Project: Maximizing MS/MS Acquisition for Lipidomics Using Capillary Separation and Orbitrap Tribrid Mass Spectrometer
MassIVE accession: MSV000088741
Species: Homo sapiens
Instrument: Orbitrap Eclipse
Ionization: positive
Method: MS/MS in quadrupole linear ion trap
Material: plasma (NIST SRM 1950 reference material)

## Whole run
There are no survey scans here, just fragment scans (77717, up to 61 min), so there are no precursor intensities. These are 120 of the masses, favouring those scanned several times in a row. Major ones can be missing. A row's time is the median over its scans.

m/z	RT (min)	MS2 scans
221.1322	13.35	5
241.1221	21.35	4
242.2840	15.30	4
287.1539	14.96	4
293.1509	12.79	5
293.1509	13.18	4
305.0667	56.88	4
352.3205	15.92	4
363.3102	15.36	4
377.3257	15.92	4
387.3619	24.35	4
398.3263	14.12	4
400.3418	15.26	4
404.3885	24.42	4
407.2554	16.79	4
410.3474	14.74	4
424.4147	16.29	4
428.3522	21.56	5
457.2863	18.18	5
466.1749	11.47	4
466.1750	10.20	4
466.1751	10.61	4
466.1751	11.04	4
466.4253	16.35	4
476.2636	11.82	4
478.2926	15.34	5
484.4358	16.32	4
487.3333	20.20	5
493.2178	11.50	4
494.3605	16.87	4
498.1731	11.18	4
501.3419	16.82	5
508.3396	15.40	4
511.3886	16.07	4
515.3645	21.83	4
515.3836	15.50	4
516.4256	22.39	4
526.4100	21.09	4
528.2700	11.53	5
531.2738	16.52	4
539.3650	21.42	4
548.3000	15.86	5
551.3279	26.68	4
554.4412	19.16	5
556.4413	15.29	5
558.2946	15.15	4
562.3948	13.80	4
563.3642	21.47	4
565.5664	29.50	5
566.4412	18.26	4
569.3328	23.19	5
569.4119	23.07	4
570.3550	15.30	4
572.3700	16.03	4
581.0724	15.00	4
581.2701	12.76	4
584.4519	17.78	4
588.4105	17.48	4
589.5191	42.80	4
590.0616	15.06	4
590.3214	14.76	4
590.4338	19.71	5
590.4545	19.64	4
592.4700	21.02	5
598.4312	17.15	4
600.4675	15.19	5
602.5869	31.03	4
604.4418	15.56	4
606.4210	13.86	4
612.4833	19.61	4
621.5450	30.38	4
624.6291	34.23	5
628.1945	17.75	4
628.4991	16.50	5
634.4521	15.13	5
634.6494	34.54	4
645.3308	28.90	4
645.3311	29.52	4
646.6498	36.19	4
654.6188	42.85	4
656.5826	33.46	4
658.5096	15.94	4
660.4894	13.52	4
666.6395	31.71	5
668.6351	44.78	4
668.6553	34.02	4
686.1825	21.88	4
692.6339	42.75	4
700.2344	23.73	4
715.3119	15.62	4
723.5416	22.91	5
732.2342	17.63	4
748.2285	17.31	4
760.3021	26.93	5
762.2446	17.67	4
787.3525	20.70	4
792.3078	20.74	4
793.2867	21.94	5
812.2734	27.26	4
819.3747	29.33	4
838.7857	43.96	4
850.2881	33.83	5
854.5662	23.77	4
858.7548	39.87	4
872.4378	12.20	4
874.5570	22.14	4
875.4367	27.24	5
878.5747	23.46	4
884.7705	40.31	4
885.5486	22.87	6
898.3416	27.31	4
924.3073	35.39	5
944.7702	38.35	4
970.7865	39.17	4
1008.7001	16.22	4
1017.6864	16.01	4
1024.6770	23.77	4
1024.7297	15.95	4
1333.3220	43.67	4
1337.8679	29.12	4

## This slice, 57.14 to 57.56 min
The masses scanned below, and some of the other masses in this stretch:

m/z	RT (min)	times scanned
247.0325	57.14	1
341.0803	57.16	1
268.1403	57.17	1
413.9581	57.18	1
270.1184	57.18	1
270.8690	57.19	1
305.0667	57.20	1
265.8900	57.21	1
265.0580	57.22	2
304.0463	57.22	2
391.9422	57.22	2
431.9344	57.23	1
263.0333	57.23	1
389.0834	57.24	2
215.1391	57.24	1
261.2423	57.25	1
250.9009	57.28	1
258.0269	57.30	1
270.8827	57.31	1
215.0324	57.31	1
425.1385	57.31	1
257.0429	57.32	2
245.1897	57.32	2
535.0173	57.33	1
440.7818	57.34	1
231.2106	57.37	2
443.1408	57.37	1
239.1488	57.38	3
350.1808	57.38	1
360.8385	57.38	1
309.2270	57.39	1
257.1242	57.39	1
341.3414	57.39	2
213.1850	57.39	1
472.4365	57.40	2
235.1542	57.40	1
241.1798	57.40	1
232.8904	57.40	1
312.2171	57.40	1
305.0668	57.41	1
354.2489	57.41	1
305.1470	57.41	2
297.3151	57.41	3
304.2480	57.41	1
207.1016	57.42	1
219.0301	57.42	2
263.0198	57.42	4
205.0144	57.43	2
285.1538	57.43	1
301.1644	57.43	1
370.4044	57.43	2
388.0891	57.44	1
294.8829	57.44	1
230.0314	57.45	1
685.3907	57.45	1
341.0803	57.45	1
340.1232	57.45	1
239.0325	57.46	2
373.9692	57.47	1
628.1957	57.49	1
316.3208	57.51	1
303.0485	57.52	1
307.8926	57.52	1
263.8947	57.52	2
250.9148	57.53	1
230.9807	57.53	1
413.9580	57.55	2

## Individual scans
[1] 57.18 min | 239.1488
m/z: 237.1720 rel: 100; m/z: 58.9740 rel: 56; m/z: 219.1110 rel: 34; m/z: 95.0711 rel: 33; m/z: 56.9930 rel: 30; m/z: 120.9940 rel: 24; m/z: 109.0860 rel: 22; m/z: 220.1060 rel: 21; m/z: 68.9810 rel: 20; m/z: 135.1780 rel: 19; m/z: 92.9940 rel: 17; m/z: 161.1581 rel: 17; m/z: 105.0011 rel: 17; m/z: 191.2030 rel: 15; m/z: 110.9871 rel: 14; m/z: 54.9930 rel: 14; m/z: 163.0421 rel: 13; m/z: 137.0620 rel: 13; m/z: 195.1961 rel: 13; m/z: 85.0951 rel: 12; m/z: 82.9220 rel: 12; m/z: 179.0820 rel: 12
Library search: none. No confident formula.

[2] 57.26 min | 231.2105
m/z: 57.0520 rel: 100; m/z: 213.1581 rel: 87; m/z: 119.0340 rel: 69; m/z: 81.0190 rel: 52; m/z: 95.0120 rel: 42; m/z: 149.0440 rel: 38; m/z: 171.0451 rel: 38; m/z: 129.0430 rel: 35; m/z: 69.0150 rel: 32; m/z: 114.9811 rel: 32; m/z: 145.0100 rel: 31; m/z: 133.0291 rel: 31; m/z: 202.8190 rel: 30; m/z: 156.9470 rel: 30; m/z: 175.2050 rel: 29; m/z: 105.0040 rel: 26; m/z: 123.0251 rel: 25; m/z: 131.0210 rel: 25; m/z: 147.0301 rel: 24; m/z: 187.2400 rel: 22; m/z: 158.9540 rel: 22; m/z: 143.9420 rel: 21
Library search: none. No confident formula.

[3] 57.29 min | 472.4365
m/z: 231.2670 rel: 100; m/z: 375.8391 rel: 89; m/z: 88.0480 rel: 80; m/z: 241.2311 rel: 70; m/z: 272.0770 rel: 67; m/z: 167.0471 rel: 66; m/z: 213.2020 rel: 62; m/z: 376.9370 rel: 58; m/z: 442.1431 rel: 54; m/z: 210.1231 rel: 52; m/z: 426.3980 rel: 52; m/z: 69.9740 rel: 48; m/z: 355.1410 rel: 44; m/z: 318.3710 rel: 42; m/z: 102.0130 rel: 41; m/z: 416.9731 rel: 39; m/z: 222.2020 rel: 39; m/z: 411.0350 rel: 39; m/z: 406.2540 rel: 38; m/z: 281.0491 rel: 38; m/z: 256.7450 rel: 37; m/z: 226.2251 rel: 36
Ion formula probably C28H58NO4+. This scan alone may not settle the call. Some main peaks are unassigned, so the spectrum may be mixed.

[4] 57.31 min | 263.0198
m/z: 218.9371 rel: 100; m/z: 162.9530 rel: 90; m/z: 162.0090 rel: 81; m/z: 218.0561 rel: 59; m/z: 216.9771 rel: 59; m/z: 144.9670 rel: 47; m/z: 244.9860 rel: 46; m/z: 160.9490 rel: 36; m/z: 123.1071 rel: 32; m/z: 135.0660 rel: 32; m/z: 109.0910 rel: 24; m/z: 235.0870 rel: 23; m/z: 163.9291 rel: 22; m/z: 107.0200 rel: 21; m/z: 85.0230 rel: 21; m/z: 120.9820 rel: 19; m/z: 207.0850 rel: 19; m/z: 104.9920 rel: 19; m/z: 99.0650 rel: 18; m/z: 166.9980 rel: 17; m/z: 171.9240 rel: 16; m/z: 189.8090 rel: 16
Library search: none. No confident formula. Mass differences fit C2H6O to 216.9771.

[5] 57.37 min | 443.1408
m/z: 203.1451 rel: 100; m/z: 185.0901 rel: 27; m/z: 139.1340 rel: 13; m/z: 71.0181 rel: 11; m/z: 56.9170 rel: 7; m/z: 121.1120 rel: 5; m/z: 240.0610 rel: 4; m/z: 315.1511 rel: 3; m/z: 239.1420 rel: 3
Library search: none. No confident formula.

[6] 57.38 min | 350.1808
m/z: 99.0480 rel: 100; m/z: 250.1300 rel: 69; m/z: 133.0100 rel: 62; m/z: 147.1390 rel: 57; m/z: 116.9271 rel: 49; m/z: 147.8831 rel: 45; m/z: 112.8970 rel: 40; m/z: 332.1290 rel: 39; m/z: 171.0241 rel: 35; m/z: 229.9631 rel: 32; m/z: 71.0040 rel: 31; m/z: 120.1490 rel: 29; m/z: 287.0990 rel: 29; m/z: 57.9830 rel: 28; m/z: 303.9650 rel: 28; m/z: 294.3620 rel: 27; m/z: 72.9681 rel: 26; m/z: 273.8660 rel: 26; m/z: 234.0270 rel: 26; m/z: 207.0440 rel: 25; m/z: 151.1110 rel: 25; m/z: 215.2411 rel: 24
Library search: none. No confident formula.

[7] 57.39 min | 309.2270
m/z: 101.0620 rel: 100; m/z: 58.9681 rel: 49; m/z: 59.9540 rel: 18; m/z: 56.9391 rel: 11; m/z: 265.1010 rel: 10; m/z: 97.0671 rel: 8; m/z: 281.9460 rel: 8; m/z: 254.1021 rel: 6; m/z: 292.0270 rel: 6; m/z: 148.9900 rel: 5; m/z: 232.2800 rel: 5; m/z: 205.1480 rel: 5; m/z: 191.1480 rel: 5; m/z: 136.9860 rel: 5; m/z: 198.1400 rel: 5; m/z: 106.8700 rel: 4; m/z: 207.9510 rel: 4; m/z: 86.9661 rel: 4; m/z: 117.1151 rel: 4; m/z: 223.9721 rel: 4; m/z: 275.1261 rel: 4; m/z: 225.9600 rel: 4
Ion formula probably C15H33O6+. Some main peaks are unassigned, so the spectrum may be mixed.

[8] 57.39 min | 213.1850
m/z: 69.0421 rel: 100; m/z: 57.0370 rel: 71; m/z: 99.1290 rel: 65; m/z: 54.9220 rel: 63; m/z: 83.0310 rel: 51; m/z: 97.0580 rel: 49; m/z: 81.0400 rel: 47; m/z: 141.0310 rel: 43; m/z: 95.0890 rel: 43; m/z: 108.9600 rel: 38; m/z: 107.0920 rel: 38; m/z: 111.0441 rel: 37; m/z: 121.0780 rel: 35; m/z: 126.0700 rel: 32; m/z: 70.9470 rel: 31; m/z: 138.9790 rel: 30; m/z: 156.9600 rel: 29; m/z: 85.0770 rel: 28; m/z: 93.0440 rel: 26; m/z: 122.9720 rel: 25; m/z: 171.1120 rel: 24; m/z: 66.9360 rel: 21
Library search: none. No confident formula.

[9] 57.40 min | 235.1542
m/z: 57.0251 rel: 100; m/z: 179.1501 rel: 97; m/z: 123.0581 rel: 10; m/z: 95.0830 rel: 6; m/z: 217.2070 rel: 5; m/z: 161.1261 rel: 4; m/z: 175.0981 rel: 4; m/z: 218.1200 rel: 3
Ion formula C11H23O5+; adduct and structure open. This scan alone may not settle the call.

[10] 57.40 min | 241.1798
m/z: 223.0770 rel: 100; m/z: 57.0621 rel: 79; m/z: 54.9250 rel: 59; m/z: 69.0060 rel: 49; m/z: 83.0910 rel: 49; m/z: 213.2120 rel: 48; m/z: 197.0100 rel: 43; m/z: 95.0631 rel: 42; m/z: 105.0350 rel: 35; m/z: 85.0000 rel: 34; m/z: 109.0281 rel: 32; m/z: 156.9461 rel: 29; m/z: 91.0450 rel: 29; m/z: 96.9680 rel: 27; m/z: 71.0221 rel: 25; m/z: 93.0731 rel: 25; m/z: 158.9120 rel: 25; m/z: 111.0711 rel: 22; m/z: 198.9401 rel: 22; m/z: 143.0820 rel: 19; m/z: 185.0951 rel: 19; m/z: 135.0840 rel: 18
Ion formula probably C14H25O3+. This spectrum alone may not be enough to confirm it. Some main peaks are unassigned, so the spectrum may be mixed.

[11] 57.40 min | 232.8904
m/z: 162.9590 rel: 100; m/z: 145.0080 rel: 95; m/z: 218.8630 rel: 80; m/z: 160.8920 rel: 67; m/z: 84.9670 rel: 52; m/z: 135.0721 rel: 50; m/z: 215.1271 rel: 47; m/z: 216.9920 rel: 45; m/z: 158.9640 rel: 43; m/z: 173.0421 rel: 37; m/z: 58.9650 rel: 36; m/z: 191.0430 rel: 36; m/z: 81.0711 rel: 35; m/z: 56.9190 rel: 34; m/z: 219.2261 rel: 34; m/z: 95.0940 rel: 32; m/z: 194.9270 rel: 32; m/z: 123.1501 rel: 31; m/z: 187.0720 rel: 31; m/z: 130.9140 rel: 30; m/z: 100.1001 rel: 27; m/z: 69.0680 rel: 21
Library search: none. No confident formula.

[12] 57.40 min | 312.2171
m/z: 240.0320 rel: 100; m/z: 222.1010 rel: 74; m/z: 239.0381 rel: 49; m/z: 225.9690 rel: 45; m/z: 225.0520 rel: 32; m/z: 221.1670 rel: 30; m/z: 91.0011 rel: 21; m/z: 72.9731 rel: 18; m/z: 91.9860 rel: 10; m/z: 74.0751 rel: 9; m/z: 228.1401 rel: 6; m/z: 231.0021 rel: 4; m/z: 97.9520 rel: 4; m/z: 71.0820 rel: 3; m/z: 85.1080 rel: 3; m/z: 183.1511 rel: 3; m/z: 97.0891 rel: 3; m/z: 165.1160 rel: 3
Ion formula probably C17H30NO4+. Some main peaks are unassigned, so the spectrum may be mixed.

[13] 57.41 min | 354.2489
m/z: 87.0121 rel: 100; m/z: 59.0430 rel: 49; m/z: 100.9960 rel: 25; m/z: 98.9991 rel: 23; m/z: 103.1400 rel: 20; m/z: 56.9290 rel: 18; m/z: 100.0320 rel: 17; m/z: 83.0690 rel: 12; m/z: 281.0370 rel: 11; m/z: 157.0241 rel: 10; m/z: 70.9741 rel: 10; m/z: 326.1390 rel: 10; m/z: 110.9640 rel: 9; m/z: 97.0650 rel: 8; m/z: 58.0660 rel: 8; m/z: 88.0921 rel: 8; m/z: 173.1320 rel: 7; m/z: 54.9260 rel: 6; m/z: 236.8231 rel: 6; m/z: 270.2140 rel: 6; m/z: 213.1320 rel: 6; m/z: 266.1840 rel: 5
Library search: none. No confident formula.

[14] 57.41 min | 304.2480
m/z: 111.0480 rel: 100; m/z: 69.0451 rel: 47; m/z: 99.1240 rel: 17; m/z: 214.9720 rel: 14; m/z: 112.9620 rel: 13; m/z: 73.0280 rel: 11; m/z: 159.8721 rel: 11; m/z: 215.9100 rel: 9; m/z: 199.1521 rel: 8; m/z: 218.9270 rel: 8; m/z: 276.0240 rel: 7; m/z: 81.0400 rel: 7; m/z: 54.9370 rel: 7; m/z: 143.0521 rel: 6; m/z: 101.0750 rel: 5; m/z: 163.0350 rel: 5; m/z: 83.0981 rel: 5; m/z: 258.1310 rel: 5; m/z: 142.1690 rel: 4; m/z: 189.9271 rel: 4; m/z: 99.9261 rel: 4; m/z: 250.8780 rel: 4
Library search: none. No confident formula.

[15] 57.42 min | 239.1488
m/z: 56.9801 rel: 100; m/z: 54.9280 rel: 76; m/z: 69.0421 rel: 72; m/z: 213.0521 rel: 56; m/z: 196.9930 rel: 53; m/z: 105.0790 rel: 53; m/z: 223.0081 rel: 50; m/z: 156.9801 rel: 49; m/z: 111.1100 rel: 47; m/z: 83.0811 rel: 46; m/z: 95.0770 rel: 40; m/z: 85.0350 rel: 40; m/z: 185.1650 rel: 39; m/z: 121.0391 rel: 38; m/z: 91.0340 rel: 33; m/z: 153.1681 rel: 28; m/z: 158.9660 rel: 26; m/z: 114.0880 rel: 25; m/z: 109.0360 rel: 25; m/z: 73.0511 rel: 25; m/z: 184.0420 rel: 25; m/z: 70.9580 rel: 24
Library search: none. No confident formula.

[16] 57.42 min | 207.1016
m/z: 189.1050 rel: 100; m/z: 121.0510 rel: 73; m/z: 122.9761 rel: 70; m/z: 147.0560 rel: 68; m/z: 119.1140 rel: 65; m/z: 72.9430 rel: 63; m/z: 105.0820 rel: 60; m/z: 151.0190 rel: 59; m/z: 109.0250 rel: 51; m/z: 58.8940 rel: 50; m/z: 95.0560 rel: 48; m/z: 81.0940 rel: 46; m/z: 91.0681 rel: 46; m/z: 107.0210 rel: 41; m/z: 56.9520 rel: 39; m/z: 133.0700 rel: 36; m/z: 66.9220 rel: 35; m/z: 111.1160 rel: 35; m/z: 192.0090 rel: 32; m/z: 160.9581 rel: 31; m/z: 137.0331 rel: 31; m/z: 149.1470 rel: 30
Ion formula probably C12H15O3+. Some main peaks are unassigned, so the spectrum may be mixed.

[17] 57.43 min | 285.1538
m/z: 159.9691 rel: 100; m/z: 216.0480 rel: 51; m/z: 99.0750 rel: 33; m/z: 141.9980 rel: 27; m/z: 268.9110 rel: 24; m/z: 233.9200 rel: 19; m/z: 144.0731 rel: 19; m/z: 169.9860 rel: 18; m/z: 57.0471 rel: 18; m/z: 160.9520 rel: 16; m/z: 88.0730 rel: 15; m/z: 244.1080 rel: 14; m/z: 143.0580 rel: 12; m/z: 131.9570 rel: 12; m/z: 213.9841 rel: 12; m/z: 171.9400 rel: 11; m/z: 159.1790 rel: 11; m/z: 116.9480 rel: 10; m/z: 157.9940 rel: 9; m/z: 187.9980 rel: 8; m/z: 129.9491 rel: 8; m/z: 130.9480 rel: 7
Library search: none. No confident formula.

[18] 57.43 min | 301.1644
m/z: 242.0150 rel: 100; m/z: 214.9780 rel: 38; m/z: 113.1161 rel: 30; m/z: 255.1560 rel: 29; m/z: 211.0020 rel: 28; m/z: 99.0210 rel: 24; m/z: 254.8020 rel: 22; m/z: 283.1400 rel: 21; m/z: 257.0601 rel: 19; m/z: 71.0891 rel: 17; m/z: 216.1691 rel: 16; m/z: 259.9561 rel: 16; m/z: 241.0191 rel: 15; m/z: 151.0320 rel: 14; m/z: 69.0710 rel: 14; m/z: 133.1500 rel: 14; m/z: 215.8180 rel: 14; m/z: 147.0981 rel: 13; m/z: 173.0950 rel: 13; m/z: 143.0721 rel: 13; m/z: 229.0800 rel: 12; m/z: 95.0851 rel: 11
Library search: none. No confident formula.

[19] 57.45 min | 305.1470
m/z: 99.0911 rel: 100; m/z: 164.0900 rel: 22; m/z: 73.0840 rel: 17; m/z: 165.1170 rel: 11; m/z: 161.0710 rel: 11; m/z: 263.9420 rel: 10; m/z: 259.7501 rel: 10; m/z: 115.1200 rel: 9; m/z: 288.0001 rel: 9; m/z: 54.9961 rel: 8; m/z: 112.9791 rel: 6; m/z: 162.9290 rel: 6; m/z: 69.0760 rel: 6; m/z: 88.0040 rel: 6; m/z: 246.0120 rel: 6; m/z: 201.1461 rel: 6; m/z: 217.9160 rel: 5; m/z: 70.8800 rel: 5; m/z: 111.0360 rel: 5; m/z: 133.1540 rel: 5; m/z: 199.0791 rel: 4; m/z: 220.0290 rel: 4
Ion formula probably C14H22N2NaO4+. Another ion of the same compound would help confirm this.
Annotated peaks:
m/z 161.0710 C9H9N2O+
m/z 99.0911 C5H11N2+

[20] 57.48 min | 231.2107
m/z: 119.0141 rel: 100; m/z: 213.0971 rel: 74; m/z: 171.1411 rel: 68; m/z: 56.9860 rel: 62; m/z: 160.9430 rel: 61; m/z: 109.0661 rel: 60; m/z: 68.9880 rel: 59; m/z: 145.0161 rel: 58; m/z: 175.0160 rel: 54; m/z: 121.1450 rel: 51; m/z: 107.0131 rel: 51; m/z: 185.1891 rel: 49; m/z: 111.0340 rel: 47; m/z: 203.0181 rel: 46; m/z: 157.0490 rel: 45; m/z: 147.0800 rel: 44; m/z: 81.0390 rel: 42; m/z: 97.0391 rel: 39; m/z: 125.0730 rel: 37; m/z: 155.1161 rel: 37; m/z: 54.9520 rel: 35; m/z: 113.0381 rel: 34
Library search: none. No confident formula.

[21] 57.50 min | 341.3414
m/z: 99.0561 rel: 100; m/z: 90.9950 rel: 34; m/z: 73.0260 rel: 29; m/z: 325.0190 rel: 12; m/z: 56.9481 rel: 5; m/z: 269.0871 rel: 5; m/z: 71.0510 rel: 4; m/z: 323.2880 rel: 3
Ion formula probably C22H45O2+. Some main peaks are unassigned, so the spectrum may be mixed.

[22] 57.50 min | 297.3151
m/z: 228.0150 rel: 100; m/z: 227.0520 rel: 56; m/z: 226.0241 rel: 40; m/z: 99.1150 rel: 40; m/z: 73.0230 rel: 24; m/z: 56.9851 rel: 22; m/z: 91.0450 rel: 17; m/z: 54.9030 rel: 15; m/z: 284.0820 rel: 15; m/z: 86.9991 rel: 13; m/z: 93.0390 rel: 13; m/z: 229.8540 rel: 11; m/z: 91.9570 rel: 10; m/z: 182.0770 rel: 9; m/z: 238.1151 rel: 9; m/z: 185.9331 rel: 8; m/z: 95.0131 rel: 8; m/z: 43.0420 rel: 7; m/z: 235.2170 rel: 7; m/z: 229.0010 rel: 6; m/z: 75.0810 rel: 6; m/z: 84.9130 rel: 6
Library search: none. No confident formula.

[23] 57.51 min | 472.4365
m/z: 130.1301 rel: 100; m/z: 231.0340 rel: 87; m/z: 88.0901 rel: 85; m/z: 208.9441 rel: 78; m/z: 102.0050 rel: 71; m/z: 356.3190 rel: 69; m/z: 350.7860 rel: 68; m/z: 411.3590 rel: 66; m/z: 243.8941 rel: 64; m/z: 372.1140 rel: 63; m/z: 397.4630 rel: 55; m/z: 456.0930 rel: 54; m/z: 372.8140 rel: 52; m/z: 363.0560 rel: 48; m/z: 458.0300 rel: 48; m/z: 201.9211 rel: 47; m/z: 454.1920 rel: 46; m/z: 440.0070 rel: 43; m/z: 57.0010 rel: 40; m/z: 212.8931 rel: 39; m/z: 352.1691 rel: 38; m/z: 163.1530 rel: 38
Ion formula probably C28H58NO4+. This scan alone may not settle the call. Some main peaks are unassigned, so the spectrum may be mixed.

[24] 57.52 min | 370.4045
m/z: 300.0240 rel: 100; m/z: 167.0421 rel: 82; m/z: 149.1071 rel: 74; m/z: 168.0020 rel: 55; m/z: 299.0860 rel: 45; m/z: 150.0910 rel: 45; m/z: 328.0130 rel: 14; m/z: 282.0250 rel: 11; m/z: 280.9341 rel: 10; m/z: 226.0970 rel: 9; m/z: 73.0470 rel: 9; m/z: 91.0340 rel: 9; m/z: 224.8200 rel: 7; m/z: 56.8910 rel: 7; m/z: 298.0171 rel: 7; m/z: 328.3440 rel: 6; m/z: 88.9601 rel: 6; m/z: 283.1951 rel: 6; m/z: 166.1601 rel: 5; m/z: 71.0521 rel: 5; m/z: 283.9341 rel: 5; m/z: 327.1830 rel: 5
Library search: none. No confident formula.

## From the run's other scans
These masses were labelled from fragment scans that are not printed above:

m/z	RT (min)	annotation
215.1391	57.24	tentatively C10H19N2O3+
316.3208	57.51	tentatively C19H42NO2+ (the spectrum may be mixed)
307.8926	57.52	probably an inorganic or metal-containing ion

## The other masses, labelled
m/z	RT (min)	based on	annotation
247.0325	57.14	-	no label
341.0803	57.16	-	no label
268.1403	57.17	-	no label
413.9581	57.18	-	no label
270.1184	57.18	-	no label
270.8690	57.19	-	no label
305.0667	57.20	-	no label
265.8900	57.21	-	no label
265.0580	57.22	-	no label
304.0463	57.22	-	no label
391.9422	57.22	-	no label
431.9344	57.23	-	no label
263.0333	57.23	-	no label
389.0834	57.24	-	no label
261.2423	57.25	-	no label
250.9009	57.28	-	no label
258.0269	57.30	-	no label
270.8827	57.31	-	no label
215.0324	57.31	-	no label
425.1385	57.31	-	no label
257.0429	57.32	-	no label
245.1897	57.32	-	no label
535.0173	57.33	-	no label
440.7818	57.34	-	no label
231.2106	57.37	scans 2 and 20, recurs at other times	no label (perhaps background, or a peak's tail)
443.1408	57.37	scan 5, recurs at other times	no label (perhaps background, or a peak's tail)
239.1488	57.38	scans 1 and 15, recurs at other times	no label (perhaps background, or a peak's tail)
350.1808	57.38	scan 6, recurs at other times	no label (perhaps background, or a peak's tail)
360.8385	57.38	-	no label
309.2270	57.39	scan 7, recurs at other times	tentatively C15H33O6+ (the spectrum may be mixed) (perhaps background, or a peak's tail)
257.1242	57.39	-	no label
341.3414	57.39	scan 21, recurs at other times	tentatively C22H45O2+ (the spectrum may be mixed) (perhaps background, or a peak's tail)
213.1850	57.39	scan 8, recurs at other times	no label (perhaps background, or a peak's tail)
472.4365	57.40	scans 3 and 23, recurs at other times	tentatively C28H58NO4+ (the spectrum may be mixed) (perhaps background, or a peak's tail)
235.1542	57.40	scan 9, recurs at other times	probably C11H23O5+ (perhaps background, or a peak's tail)
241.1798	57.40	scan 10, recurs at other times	tentatively C14H25O3+ (the spectrum may be mixed) (perhaps background, or a peak's tail)
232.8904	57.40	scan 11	no label
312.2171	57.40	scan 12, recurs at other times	tentatively C17H30NO4+ (the spectrum may be mixed) (perhaps background, or a peak's tail)
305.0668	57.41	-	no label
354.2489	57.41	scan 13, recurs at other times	no label (perhaps background, or a peak's tail)
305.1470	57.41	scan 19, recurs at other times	tentatively C14H22N2NaO4+ (perhaps background, or a peak's tail)
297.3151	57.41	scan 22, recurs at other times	no label (perhaps background, or a peak's tail)
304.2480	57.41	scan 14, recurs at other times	no label (perhaps background, or a peak's tail)
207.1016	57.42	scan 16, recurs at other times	tentatively C12H15O3+ (the spectrum may be mixed) (perhaps background, or a peak's tail)
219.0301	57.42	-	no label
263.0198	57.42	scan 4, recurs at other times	no label (perhaps background, or a peak's tail)
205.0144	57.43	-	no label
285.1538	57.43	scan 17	no label
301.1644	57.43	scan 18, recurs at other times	no label (perhaps background, or a peak's tail)
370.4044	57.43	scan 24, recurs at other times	no label (perhaps background, or a peak's tail)
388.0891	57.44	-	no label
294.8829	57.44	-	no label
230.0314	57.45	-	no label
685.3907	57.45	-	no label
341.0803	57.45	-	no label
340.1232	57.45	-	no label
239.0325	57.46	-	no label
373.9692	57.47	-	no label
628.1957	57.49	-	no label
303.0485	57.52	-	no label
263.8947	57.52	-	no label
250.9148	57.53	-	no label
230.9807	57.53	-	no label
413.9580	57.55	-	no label